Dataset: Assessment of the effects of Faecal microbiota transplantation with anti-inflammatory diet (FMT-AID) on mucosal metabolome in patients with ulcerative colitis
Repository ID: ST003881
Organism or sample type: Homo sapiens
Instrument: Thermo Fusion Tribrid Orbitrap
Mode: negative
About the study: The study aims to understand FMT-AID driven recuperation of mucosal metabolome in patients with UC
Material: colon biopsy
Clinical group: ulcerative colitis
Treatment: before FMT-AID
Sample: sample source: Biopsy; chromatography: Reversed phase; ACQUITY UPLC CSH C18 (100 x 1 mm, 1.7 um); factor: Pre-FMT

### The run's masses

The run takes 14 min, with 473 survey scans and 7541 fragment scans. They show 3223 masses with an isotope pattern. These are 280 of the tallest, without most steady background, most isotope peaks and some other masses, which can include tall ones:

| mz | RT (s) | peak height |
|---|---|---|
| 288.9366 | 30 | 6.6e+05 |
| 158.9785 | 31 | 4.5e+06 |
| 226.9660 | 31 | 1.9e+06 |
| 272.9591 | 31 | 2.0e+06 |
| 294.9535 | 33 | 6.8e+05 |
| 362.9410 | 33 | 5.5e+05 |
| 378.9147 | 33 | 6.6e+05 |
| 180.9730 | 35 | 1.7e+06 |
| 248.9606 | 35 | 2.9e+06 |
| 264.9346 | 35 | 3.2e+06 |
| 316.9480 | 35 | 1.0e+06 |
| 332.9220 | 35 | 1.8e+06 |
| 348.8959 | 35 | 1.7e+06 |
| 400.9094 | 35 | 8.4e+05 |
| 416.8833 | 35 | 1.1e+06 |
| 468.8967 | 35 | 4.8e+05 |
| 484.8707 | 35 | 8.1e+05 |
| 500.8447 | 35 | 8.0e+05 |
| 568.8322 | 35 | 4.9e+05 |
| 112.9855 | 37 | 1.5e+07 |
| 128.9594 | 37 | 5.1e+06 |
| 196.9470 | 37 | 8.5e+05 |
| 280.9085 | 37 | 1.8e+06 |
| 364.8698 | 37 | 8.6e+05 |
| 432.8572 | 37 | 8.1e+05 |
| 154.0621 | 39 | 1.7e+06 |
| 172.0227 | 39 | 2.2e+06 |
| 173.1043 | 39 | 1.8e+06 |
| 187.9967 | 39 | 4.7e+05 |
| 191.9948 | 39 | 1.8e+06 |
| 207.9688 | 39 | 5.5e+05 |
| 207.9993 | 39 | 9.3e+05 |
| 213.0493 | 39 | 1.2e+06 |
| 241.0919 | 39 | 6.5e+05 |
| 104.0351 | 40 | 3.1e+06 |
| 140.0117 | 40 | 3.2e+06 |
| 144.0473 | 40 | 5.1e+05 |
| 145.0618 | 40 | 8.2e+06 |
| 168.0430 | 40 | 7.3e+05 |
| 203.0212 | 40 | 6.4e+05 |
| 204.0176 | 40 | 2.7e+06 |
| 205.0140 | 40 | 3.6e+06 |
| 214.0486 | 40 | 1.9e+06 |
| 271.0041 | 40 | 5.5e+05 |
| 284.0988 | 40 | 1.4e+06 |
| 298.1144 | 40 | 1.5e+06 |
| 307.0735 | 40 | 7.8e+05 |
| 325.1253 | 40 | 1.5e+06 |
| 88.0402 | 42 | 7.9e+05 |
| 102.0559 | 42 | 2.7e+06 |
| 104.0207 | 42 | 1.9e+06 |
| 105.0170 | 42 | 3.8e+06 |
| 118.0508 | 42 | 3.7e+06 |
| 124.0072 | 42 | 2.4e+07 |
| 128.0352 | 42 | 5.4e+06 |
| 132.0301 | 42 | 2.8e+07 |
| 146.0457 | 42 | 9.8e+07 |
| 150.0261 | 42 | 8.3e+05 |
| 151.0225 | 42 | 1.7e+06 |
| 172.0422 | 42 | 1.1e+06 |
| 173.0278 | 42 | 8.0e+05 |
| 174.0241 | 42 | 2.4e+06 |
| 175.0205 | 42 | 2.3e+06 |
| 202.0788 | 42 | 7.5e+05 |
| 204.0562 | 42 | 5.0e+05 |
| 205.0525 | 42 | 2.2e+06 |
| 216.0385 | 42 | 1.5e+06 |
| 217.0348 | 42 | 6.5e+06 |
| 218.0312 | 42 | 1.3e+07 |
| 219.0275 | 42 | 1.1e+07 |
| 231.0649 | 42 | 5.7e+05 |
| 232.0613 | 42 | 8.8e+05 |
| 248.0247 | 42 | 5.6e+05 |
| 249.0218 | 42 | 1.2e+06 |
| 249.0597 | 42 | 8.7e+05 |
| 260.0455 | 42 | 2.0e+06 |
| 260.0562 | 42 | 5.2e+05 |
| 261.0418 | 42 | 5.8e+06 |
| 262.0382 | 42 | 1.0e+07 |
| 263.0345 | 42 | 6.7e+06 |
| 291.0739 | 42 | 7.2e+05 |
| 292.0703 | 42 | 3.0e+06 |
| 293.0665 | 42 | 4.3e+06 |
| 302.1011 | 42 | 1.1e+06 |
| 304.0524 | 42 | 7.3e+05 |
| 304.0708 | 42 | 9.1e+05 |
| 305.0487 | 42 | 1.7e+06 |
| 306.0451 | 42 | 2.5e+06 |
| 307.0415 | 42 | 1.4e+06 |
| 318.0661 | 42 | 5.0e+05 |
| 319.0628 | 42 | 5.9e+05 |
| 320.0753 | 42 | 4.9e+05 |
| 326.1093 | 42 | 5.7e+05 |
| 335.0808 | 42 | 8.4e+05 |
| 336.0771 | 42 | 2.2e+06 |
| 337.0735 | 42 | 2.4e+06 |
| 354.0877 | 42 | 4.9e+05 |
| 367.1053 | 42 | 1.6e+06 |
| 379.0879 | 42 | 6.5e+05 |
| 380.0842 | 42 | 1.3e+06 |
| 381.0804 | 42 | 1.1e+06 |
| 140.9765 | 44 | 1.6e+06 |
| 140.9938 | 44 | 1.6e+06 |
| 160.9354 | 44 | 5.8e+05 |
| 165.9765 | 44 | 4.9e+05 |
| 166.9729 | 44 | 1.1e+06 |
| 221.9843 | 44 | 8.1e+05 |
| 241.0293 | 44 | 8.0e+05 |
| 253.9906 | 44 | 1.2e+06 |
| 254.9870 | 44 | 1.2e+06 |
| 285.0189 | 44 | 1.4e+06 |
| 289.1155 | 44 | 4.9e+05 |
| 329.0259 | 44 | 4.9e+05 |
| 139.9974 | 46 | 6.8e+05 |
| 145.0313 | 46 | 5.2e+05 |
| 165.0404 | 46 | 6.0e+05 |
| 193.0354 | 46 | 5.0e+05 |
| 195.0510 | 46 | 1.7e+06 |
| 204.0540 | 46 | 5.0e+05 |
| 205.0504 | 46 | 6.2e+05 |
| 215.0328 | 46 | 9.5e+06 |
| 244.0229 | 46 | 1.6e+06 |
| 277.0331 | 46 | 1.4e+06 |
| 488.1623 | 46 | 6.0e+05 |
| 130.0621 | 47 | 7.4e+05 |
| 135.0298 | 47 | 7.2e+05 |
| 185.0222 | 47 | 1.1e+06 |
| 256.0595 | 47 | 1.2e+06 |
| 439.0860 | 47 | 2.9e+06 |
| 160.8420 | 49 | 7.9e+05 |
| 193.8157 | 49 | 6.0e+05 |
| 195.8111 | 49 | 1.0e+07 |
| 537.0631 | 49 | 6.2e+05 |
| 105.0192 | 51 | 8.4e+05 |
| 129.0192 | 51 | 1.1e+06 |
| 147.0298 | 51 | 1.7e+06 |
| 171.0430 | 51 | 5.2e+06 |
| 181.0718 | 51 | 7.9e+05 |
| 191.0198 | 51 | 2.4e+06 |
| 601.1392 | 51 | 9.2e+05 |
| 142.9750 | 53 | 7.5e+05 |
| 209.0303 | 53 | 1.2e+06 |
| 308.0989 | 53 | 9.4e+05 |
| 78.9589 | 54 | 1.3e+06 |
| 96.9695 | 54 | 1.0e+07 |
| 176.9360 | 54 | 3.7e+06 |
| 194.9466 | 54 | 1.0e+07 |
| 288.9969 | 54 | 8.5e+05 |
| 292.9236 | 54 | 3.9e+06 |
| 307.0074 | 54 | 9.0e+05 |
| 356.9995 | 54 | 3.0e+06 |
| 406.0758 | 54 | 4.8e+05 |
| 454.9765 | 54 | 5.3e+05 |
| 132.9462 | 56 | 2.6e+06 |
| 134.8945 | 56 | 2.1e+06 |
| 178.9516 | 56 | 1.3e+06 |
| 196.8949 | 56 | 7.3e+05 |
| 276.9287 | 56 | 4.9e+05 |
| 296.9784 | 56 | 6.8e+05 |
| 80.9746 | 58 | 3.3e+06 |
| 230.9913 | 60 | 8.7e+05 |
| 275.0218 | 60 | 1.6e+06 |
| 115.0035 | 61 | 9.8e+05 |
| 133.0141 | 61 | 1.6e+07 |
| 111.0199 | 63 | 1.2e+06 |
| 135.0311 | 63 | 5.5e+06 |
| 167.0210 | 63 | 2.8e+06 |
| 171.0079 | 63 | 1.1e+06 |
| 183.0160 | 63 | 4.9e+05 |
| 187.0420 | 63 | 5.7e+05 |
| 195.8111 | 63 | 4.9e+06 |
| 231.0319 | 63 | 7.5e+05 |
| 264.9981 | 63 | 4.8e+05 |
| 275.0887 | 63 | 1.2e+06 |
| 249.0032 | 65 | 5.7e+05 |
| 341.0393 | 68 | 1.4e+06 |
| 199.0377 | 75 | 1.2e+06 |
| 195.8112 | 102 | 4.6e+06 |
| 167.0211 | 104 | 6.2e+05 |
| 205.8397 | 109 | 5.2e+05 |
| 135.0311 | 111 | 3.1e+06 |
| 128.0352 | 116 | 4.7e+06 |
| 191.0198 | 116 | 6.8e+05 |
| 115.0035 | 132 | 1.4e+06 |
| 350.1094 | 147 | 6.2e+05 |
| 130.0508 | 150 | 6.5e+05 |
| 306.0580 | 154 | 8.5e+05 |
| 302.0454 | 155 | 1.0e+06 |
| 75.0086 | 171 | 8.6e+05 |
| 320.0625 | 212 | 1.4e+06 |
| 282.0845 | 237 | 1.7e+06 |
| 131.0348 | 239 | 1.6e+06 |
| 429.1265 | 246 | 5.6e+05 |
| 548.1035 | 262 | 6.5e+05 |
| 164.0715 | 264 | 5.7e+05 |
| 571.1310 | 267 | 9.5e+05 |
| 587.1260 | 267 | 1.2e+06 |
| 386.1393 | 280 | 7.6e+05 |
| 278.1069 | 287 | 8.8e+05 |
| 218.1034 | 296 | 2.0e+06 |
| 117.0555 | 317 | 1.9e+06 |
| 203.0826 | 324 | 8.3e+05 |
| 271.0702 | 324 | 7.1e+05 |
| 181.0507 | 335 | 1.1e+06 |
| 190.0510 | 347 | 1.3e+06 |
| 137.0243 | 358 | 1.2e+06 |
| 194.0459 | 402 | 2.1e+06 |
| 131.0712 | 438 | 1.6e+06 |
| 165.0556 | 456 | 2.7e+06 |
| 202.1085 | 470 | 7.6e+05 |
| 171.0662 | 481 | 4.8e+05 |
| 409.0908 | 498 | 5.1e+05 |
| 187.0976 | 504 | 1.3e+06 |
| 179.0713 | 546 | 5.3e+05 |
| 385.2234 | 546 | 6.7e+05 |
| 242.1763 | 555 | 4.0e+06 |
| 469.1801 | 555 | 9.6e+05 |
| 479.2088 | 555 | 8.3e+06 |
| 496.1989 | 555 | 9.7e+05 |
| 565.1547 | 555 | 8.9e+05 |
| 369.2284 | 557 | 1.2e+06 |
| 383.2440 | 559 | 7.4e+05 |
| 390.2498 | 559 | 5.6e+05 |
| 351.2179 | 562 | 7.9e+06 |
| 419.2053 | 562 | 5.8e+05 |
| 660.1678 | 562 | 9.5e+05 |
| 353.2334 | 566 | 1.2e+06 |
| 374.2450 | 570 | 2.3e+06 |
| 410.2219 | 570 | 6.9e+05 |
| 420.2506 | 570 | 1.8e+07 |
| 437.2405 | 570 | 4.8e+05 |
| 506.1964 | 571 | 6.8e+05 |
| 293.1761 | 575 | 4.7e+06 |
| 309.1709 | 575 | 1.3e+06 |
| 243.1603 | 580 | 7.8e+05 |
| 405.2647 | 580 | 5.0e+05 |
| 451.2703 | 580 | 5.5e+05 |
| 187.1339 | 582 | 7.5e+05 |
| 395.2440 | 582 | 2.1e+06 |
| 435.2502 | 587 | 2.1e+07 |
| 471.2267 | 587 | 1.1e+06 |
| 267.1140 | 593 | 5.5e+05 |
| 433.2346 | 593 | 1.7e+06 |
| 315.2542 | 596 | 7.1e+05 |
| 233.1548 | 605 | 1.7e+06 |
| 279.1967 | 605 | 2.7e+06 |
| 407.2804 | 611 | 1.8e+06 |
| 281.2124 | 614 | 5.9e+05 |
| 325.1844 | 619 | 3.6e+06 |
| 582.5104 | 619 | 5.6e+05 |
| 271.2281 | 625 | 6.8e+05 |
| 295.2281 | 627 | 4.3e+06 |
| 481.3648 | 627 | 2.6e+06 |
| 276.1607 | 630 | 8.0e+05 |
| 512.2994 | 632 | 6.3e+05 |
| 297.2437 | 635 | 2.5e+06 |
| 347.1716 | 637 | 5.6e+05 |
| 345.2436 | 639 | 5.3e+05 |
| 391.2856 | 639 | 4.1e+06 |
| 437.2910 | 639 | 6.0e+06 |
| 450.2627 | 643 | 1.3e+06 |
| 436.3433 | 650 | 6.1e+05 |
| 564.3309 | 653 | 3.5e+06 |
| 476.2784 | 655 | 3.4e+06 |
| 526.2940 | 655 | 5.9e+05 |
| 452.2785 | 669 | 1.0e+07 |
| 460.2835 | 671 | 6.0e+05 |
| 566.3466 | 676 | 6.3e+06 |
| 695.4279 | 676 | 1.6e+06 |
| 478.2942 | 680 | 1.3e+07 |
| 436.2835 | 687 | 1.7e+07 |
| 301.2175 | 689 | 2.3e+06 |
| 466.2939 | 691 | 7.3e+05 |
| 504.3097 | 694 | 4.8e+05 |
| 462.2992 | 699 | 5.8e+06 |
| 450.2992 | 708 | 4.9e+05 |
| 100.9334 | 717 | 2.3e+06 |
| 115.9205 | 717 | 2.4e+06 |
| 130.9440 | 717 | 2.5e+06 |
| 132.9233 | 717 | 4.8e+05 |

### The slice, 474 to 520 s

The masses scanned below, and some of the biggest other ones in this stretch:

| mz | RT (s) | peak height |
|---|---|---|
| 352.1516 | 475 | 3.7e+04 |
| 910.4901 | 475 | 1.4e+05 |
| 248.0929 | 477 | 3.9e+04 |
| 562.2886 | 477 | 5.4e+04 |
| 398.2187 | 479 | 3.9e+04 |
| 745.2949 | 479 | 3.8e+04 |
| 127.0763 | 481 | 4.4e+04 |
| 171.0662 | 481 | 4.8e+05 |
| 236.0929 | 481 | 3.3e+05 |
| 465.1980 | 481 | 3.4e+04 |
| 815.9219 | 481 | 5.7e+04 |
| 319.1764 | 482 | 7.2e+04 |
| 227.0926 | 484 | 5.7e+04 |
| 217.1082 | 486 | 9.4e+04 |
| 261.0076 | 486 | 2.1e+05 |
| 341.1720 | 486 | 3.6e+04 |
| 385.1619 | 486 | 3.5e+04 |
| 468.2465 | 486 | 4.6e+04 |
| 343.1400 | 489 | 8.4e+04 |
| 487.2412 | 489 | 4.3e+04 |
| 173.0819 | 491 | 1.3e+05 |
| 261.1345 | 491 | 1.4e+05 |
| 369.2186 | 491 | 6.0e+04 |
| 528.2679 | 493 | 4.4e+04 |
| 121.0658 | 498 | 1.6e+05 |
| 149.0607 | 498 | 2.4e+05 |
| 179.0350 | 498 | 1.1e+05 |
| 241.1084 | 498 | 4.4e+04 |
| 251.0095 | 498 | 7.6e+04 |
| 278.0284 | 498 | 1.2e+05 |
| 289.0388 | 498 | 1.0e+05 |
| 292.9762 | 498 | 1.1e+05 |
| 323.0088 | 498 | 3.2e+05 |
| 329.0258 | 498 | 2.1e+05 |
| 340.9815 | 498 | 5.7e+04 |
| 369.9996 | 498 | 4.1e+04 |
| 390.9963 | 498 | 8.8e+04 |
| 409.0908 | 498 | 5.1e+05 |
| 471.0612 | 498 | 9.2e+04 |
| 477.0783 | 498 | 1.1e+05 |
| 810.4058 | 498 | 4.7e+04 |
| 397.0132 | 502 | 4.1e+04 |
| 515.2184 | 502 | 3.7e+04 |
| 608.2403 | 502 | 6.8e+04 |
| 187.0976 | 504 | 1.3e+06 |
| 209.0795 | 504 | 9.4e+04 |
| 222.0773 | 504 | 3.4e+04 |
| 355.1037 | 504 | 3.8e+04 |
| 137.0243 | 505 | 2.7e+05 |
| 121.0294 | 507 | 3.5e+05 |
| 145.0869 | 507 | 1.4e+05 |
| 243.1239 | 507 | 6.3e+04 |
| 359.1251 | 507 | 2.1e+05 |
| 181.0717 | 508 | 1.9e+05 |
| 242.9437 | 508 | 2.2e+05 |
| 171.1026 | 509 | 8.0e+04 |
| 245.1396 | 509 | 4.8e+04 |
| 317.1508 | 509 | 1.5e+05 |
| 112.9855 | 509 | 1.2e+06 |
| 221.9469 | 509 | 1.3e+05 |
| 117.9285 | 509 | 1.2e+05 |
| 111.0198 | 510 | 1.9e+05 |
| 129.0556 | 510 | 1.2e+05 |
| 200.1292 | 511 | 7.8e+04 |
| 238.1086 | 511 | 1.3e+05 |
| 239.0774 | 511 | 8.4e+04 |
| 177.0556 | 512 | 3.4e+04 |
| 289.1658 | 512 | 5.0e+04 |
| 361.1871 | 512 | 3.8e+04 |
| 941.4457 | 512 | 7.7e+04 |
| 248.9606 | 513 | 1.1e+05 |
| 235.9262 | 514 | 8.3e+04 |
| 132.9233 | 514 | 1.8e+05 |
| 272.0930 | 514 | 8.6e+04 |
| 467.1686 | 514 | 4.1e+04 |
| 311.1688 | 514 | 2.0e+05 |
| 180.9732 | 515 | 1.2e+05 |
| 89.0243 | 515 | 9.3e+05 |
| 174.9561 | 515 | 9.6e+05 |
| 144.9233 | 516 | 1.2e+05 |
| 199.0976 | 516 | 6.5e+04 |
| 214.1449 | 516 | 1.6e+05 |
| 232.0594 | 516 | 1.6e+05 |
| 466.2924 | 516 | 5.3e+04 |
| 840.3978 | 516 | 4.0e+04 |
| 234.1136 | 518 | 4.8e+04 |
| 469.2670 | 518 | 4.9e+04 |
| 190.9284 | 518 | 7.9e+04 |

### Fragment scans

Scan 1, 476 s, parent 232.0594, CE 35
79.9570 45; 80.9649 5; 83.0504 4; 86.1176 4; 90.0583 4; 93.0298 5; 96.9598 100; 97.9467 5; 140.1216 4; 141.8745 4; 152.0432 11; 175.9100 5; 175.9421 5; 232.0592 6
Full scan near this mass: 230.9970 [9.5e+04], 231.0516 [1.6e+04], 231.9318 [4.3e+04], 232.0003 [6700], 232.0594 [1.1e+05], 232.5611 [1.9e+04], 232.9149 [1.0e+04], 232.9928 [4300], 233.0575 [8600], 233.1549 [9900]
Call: Likely inorganic or metal-containing ion.

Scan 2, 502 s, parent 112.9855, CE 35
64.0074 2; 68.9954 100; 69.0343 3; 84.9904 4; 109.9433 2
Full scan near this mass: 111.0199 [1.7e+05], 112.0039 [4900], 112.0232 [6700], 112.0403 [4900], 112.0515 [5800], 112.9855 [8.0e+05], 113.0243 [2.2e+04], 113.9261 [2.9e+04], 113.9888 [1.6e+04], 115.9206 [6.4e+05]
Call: Mass differences fit CO2 to 68.9954. Ion C2F3O2-, likely [M-H]- of C2HF3O2; structure open. This scan alone may not settle the call.
Ranked candidates for C2HF3O2 [M-H]-: Trifluoroacetic acid, O=C(O)C(F)(F)F (0.44); 2,2-difluoro-2-hydroxyacetyl fluoride, O=C(F)C(O)(F)F (0.24); other (0.32)

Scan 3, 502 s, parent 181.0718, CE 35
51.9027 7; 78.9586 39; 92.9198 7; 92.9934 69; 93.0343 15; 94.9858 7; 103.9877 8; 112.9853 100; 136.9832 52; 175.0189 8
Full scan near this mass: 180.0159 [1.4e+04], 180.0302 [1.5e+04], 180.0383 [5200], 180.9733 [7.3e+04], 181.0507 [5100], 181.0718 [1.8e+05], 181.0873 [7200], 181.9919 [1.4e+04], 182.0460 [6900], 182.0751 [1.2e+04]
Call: Ion formula probably C6H13O6-. Some main peaks are unassigned, so the spectrum may be mixed.

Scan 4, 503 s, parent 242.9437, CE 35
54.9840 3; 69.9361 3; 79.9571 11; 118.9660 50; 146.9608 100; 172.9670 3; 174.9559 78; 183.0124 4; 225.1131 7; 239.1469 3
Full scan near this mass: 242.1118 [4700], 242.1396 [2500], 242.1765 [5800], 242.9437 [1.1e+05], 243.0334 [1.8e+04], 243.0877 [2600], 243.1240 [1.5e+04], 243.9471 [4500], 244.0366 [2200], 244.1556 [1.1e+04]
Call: Likely inorganic or metal-containing ion. This scan alone may not settle the call.

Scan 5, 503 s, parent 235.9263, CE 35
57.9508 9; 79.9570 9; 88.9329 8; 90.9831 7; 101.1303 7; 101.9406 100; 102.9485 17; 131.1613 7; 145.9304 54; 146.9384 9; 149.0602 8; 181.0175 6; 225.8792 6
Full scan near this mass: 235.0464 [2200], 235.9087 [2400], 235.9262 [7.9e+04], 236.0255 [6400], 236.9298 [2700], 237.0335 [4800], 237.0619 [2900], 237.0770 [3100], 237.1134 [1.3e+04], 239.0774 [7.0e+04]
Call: Likely inorganic or metal-containing ion.

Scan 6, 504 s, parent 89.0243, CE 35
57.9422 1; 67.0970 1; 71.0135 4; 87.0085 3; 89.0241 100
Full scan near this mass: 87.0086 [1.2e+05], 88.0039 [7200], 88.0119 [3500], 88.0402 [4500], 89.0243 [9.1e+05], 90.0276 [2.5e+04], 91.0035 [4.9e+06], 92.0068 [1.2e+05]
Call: Mass differences fit H2O to 71.0135. Ion C3H5O3-, likely [M-H]- of C3H6O3; structure open.

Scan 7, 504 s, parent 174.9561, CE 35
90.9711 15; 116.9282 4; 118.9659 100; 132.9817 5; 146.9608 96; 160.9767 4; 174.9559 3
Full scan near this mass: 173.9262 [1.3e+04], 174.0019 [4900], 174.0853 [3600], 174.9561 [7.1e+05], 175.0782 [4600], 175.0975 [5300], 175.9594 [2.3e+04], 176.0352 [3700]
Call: Reads as calcium adduct ion (CaC3H3O6-).

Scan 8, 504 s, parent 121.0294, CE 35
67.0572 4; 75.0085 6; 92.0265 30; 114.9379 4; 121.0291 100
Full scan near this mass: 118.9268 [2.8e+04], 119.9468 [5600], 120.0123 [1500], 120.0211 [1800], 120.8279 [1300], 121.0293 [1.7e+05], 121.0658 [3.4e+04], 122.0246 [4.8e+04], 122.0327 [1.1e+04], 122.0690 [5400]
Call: Ion C7H5O2-, likely [M-H]- of C7H6O2; structure open.
Ranked candidates for C7H6O2 [M-H]-: 4-hydroxybenzaldehyde, O=Cc1ccc(O)cc1 (0.36); 2-Hydroxybenzaldehyde, O=Cc1ccccc1O (0.09); 3-Hydroxybenzaldehyde, O=Cc1cccc(O)c1 (0.03); other (0.52)

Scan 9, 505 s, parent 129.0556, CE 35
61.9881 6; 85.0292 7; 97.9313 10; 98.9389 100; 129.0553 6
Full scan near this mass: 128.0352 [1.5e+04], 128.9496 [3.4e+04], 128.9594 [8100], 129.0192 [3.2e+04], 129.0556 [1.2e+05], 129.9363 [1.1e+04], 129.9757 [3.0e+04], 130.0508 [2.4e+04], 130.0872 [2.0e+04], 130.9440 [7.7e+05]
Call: Ion formula probably C6H9O3-. This scan alone may not settle the call. Some main peaks are unassigned, so the spectrum may be mixed.

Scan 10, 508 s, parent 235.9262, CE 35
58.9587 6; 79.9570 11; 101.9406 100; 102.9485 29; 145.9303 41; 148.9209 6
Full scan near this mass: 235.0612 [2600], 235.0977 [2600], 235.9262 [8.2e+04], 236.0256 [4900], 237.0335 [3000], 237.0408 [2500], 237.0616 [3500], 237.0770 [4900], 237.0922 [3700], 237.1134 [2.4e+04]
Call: Likely inorganic or metal-containing ion.

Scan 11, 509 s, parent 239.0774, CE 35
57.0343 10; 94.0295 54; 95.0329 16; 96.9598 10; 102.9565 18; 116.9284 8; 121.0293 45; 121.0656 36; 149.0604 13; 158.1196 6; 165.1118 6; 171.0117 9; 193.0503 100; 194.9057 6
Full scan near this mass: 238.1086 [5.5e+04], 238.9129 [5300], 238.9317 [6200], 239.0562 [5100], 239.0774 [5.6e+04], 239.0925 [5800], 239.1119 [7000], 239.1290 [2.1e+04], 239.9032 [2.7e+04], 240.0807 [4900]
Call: Ion formula probably C8H15O8-. This scan alone may not settle the call. Some main peaks are unassigned, so the spectrum may be mixed.

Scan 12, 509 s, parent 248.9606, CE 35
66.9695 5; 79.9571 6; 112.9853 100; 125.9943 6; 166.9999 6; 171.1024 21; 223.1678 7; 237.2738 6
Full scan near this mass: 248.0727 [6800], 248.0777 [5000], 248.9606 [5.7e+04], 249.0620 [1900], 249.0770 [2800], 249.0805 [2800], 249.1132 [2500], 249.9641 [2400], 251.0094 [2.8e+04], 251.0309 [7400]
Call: Likely inorganic or metal-containing ion. This scan alone may not settle the call.

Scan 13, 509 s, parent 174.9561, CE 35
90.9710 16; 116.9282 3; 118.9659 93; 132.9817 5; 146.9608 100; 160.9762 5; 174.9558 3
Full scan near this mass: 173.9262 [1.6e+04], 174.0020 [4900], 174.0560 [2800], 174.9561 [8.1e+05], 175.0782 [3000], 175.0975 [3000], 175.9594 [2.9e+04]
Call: Reads as calcium adduct ion (CaC3H3O6-).

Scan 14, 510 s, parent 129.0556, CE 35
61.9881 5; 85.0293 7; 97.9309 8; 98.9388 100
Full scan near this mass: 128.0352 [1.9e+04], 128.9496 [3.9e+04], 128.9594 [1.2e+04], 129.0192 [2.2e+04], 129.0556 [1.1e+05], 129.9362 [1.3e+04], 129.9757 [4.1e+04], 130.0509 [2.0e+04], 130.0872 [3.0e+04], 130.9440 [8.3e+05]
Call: Ion formula probably C6H9O3-. This scan alone may not settle the call. Some main peaks are unassigned, so the spectrum may be mixed.

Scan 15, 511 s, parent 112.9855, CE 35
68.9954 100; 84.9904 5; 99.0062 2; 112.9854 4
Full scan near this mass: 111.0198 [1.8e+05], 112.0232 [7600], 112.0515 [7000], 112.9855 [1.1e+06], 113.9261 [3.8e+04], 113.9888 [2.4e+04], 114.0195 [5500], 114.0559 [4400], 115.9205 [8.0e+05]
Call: Mass differences fit CO2 to 68.9954. Fragment formulas: 84.9904 CF3O-, 68.9954 CF3-. Likely Trifluoroacetic acid, O=C(O)C(F)(F)F (C2HF3O2, [M-H]-).
Ranked candidates for C2HF3O2 [M-H]-: Trifluoroacetic acid, O=C(O)C(F)(F)F (0.81); other (0.19)

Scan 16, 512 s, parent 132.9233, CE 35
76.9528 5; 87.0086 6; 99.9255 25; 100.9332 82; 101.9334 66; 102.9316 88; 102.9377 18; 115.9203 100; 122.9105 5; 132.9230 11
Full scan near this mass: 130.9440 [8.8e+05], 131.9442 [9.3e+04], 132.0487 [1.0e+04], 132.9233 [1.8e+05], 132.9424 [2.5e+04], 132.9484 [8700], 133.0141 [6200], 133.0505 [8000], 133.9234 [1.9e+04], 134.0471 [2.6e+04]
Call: Likely inorganic or metal-containing ion.

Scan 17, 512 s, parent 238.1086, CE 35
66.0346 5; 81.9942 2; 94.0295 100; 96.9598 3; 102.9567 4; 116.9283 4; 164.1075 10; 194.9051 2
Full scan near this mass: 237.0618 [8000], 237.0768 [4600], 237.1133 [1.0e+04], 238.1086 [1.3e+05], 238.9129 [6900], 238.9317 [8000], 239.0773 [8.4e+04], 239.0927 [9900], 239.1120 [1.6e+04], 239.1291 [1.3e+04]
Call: Ion C12H16NO4-, likely [M-H]- of C12H17NO4; structure open.
Ranked candidates for C12H17NO4 [M-H]-: 1-(5-carboxypentyl)pyrraline, O=Cc1ccc(CO)n1CCCCCC(=O)O (0.17); 2-[2-formyl-5-(hydroxymethyl)pyrrol-1-yl]hexanoic acid, CCCCC(C(=O)O)n1c(C=O)ccc1CO (0.06); CC(C)CC(C(=O)O)n1c(C=O)ccc1CO (in silico) (0.05); other (0.72)

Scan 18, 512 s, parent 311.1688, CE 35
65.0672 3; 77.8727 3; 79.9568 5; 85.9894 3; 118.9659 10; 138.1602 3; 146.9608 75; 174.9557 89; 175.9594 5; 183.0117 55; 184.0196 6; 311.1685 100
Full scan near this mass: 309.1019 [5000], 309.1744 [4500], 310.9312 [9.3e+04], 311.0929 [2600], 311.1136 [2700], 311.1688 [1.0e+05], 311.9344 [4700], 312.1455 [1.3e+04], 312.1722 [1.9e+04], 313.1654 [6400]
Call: Ion formula probably C17H27O3S-. This spectrum alone may not be enough to confirm it. Some main peaks are unassigned, so the spectrum may be mixed. The spectrum may be mixed.

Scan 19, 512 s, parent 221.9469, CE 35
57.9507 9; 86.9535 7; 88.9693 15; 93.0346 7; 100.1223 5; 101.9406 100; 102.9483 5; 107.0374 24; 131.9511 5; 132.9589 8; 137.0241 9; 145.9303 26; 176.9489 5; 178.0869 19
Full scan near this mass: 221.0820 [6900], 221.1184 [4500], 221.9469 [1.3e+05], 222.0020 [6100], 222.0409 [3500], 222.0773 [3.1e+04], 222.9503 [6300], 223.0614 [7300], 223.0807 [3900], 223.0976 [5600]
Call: Likely inorganic or metal-containing ion.

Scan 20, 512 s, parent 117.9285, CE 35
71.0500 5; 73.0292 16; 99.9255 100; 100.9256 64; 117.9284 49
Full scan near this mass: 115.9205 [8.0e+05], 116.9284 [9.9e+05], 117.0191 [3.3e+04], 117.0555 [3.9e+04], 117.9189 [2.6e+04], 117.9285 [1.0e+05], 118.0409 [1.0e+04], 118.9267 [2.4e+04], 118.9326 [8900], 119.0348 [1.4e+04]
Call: Likely inorganic or metal-containing ion.

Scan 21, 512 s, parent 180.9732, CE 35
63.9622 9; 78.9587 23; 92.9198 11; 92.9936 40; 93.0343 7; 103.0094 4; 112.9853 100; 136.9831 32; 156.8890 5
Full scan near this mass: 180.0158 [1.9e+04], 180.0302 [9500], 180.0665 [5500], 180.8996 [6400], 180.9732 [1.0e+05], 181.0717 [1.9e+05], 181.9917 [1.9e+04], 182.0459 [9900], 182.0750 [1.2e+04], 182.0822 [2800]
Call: Mass differences fit CO2 to 136.9831. [M-H+HCOONa]- of C2HF3O2; best candidate, uncertain: Trifluoroacetic acid, O=C(O)C(F)(F)F. Another ion of the same compound would help confirm this. The spectrum may be mixed.

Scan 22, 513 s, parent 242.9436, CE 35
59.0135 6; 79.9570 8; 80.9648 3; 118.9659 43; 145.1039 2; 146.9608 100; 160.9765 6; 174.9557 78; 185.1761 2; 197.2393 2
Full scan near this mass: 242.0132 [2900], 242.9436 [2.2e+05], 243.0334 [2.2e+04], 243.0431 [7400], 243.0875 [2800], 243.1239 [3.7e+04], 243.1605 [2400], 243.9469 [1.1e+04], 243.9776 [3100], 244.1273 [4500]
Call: Likely inorganic or metal-containing ion. This scan alone may not settle the call.

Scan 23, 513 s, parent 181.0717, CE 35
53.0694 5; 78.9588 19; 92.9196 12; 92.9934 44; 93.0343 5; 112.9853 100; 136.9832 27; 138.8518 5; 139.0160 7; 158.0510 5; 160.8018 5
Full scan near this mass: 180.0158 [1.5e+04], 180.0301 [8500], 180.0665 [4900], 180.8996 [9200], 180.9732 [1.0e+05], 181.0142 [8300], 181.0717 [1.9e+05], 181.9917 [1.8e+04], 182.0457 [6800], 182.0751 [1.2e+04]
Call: Ion formula probably C6H13O6-. Some main peaks are unassigned, so the spectrum may be mixed.

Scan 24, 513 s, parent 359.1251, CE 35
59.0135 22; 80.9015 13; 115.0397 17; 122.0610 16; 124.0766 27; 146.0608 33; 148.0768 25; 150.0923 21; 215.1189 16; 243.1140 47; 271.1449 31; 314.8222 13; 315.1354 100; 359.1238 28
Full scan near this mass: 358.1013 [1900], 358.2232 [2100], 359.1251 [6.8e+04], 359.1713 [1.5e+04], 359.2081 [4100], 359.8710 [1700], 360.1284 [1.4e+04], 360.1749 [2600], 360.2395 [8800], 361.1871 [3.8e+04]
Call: Mass differences fit CO2 to 315.1354. Ion C18H19N2O6-, likely [M-H]- of C18H20N2O6; structure open. Class: Tetrapyrroles and derivatives.
Ranked candidates for C18H20N2O6 [M-H]-: CC1=C(CCC(=O)O)C(=Cc2[nH]c(C=O)c(C)c2CCC(=O)O)NC1=O (in silico) (0.12); other (0.88)

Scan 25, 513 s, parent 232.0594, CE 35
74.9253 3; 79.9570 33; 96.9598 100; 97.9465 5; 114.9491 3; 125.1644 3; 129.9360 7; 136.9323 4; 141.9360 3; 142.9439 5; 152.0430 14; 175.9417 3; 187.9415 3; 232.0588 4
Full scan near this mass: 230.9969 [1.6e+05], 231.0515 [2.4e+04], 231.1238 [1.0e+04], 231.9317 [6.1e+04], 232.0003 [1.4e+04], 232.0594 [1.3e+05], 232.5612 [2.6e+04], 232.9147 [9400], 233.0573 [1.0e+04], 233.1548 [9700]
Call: Likely multiply charged ion. Another ion of the same compound would help confirm this.

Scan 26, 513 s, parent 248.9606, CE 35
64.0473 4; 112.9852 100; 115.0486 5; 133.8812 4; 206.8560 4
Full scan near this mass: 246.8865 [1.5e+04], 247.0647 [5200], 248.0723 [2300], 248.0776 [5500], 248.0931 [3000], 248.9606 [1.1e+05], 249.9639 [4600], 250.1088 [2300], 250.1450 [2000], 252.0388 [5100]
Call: Likely inorganic or metal-containing ion.

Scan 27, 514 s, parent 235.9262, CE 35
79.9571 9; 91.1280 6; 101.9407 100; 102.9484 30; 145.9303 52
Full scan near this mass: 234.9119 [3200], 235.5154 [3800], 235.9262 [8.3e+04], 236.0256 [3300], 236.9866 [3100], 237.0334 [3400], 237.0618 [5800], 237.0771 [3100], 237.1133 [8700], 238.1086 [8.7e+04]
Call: Likely inorganic or metal-containing ion.

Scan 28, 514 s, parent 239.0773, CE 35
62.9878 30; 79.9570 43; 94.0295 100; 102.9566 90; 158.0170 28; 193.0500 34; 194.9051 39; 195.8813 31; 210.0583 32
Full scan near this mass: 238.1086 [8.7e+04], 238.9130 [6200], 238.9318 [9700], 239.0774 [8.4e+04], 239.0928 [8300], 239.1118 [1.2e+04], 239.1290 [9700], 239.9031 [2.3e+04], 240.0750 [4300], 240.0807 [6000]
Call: Ion formula probably C8H15O8-. Some main peaks are unassigned, so the spectrum may be mixed.

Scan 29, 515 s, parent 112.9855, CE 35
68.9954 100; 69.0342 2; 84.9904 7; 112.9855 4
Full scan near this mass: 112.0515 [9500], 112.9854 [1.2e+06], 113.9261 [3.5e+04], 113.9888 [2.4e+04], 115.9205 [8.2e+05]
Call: Mass differences fit CO2 to 68.9954. Likely Trifluoroacetic acid, O=C(O)C(F)(F)F (C2HF3O2, [M-H]-). Class: Carboxylic acids and derivatives.
Ranked candidates for C2HF3O2 [M-H]-: Trifluoroacetic acid, O=C(O)C(F)(F)F (0.81); other (0.19)

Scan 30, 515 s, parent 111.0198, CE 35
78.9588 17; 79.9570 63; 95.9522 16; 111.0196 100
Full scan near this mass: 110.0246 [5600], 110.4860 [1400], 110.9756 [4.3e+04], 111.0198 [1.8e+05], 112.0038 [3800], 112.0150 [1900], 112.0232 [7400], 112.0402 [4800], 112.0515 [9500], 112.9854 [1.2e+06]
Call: Likely inorganic or metal-containing ion.

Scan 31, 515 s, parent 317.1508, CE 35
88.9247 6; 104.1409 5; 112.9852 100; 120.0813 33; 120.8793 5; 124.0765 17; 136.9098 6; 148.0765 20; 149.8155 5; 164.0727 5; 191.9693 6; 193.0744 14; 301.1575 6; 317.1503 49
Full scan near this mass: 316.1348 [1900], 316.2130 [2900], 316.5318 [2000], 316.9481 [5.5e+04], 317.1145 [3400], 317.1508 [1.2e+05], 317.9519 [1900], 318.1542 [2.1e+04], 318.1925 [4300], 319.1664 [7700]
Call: Ion formula probably C17H21N2O4-. This scan alone may not settle the call.

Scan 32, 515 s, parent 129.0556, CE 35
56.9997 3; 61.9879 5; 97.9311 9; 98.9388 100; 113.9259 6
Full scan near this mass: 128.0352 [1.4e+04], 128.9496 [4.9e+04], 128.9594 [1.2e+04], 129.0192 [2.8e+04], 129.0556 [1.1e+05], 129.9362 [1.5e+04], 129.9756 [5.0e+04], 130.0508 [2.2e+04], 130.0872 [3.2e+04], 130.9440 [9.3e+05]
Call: Ion formula probably C6H9O3-. This scan alone may not settle the call. Some main peaks are unassigned, so the spectrum may be mixed.

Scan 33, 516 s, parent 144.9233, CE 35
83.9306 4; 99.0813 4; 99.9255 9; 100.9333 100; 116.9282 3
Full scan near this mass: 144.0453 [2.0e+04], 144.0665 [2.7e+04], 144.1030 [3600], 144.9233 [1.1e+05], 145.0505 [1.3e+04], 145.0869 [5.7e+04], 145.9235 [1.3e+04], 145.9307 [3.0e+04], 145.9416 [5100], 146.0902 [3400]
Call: Likely inorganic or metal-containing ion.

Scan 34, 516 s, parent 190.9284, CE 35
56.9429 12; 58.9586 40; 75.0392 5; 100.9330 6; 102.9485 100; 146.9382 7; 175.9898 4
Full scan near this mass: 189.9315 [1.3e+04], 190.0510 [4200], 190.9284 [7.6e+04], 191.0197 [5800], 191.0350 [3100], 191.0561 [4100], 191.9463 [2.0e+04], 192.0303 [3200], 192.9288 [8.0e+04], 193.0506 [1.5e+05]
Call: Likely inorganic or metal-containing ion.

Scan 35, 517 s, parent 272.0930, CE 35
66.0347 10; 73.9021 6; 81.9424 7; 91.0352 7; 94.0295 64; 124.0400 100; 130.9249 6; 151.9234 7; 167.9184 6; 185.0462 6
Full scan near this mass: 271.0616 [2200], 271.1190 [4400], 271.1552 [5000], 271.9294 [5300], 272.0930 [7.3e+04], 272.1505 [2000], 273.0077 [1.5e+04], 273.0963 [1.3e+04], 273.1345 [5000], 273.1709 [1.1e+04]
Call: Assigned product ions: 124.0400 C6H6NO2-, 94.0295 C5H4NO-, 66.0347 C4H4N-. Ion C15H14NO4-, likely [M-H]- of C15H15NO4; structure open.

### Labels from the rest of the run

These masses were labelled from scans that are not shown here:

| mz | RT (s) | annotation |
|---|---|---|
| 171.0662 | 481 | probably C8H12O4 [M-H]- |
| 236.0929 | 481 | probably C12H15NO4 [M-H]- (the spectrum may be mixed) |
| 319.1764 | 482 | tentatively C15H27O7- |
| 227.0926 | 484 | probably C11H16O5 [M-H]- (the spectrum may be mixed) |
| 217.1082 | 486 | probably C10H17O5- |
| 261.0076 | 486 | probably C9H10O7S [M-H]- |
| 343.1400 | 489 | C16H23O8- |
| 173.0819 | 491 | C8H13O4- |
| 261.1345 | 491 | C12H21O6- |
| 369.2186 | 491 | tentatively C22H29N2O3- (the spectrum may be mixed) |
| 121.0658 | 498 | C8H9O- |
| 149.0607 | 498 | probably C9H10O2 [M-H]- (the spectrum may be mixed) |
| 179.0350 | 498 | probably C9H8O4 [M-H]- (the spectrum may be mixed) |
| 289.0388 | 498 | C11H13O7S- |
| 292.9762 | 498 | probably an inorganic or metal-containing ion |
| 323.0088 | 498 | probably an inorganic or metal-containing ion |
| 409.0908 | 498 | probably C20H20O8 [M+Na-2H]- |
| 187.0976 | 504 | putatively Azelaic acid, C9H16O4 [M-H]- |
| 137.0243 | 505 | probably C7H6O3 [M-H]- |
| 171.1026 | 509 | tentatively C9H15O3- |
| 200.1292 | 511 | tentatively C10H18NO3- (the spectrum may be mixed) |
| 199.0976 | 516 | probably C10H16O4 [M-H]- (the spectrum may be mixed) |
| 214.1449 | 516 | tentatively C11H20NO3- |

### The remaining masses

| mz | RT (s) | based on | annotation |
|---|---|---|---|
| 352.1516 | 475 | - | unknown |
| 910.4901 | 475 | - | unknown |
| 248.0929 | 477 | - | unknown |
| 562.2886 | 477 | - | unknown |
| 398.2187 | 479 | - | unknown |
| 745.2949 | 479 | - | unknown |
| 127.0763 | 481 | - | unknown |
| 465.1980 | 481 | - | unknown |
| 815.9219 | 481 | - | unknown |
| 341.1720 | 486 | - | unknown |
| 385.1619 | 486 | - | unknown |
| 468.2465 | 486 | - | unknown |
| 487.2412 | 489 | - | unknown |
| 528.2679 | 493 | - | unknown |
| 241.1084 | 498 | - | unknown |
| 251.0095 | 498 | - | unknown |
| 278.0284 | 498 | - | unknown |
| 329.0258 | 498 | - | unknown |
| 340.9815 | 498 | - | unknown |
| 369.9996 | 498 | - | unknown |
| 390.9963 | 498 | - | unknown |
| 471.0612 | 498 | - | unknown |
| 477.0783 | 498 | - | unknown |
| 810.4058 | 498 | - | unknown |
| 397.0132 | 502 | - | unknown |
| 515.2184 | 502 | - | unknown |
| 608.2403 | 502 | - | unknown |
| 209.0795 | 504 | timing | probably [M+Na-2H]- of the molecule that gives 187.0976 (putatively Azelaic acid) |
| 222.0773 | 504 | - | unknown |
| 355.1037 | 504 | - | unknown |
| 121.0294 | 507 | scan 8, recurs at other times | probably C7H6O2 [M-H]- (perhaps background, or a peak's tail) |
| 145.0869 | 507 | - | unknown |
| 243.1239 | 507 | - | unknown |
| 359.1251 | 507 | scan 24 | probably C18H20N2O6 [M-H]- |
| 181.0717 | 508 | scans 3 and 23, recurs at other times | tentatively C6H13O6- (the spectrum may be mixed) (perhaps background, or a peak's tail) |
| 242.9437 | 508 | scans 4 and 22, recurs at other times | probably an inorganic or metal-containing ion (perhaps background, or a peak's tail) |
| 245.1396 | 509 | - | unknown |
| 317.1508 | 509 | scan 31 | tentatively C17H21N2O4- |
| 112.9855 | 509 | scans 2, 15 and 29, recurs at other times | likely Trifluoroacetic acid, C2HF3O2 [M-H]-, usually a lab contaminant (perhaps background, or a peak's tail) |
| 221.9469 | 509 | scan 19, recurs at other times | probably an inorganic or metal-containing ion (perhaps background, or a peak's tail) |
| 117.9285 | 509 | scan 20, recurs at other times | probably an inorganic or metal-containing ion (perhaps background, or a peak's tail) |
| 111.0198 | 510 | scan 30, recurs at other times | probably an inorganic or metal-containing ion (perhaps background, or a peak's tail) |
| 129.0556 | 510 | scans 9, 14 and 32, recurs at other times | tentatively C6H9O3- (the spectrum may be mixed) (perhaps background, or a peak's tail) |
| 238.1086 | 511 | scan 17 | probably C12H17NO4 [M-H]- |
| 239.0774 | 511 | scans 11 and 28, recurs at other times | tentatively C8H15O8- (the spectrum may be mixed) (perhaps background, or a peak's tail) |
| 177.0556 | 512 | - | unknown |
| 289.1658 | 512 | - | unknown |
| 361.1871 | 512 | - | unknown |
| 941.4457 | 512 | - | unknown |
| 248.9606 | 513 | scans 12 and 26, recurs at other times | probably an inorganic or metal-containing ion (perhaps background, or a peak's tail) |
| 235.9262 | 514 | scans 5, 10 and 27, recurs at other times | probably an inorganic or metal-containing ion (perhaps background, or a peak's tail) |
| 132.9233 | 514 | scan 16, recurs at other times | probably an inorganic or metal-containing ion (perhaps background, or a peak's tail) |
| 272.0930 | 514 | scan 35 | probably C15H15NO4 [M-H]- |
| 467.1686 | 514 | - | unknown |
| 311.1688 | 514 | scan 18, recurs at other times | tentatively C17H27O3S- (the spectrum may be mixed) (perhaps background, or a peak's tail) |
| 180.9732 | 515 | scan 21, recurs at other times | tentatively Trifluoroacetic acid, C2HF3O2 [M-H+HCOONa]- (the spectrum may be mixed), usually a lab contaminant (perhaps background, or a peak's tail) |
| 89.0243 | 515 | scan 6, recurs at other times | probably C3H6O3 [M-H]- (perhaps background, or a peak's tail) |
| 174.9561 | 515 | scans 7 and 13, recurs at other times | probably a calcium adduct ion (perhaps background, or a peak's tail) |
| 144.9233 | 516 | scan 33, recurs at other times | probably an inorganic or metal-containing ion (perhaps background, or a peak's tail) |
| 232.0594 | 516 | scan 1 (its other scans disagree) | probably an inorganic or metal-containing ion |
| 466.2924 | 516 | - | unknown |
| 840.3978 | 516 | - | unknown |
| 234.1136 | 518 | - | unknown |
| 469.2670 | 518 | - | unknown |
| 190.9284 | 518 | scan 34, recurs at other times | probably an inorganic or metal-containing ion (perhaps background, or a peak's tail) |

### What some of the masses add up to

- At 504 s, 2 masses probably come from one molecule, putatively Azelaic acid (C9H16O4): 187.0976 [M-H]- and 209.0795 [M+Na-2H]-.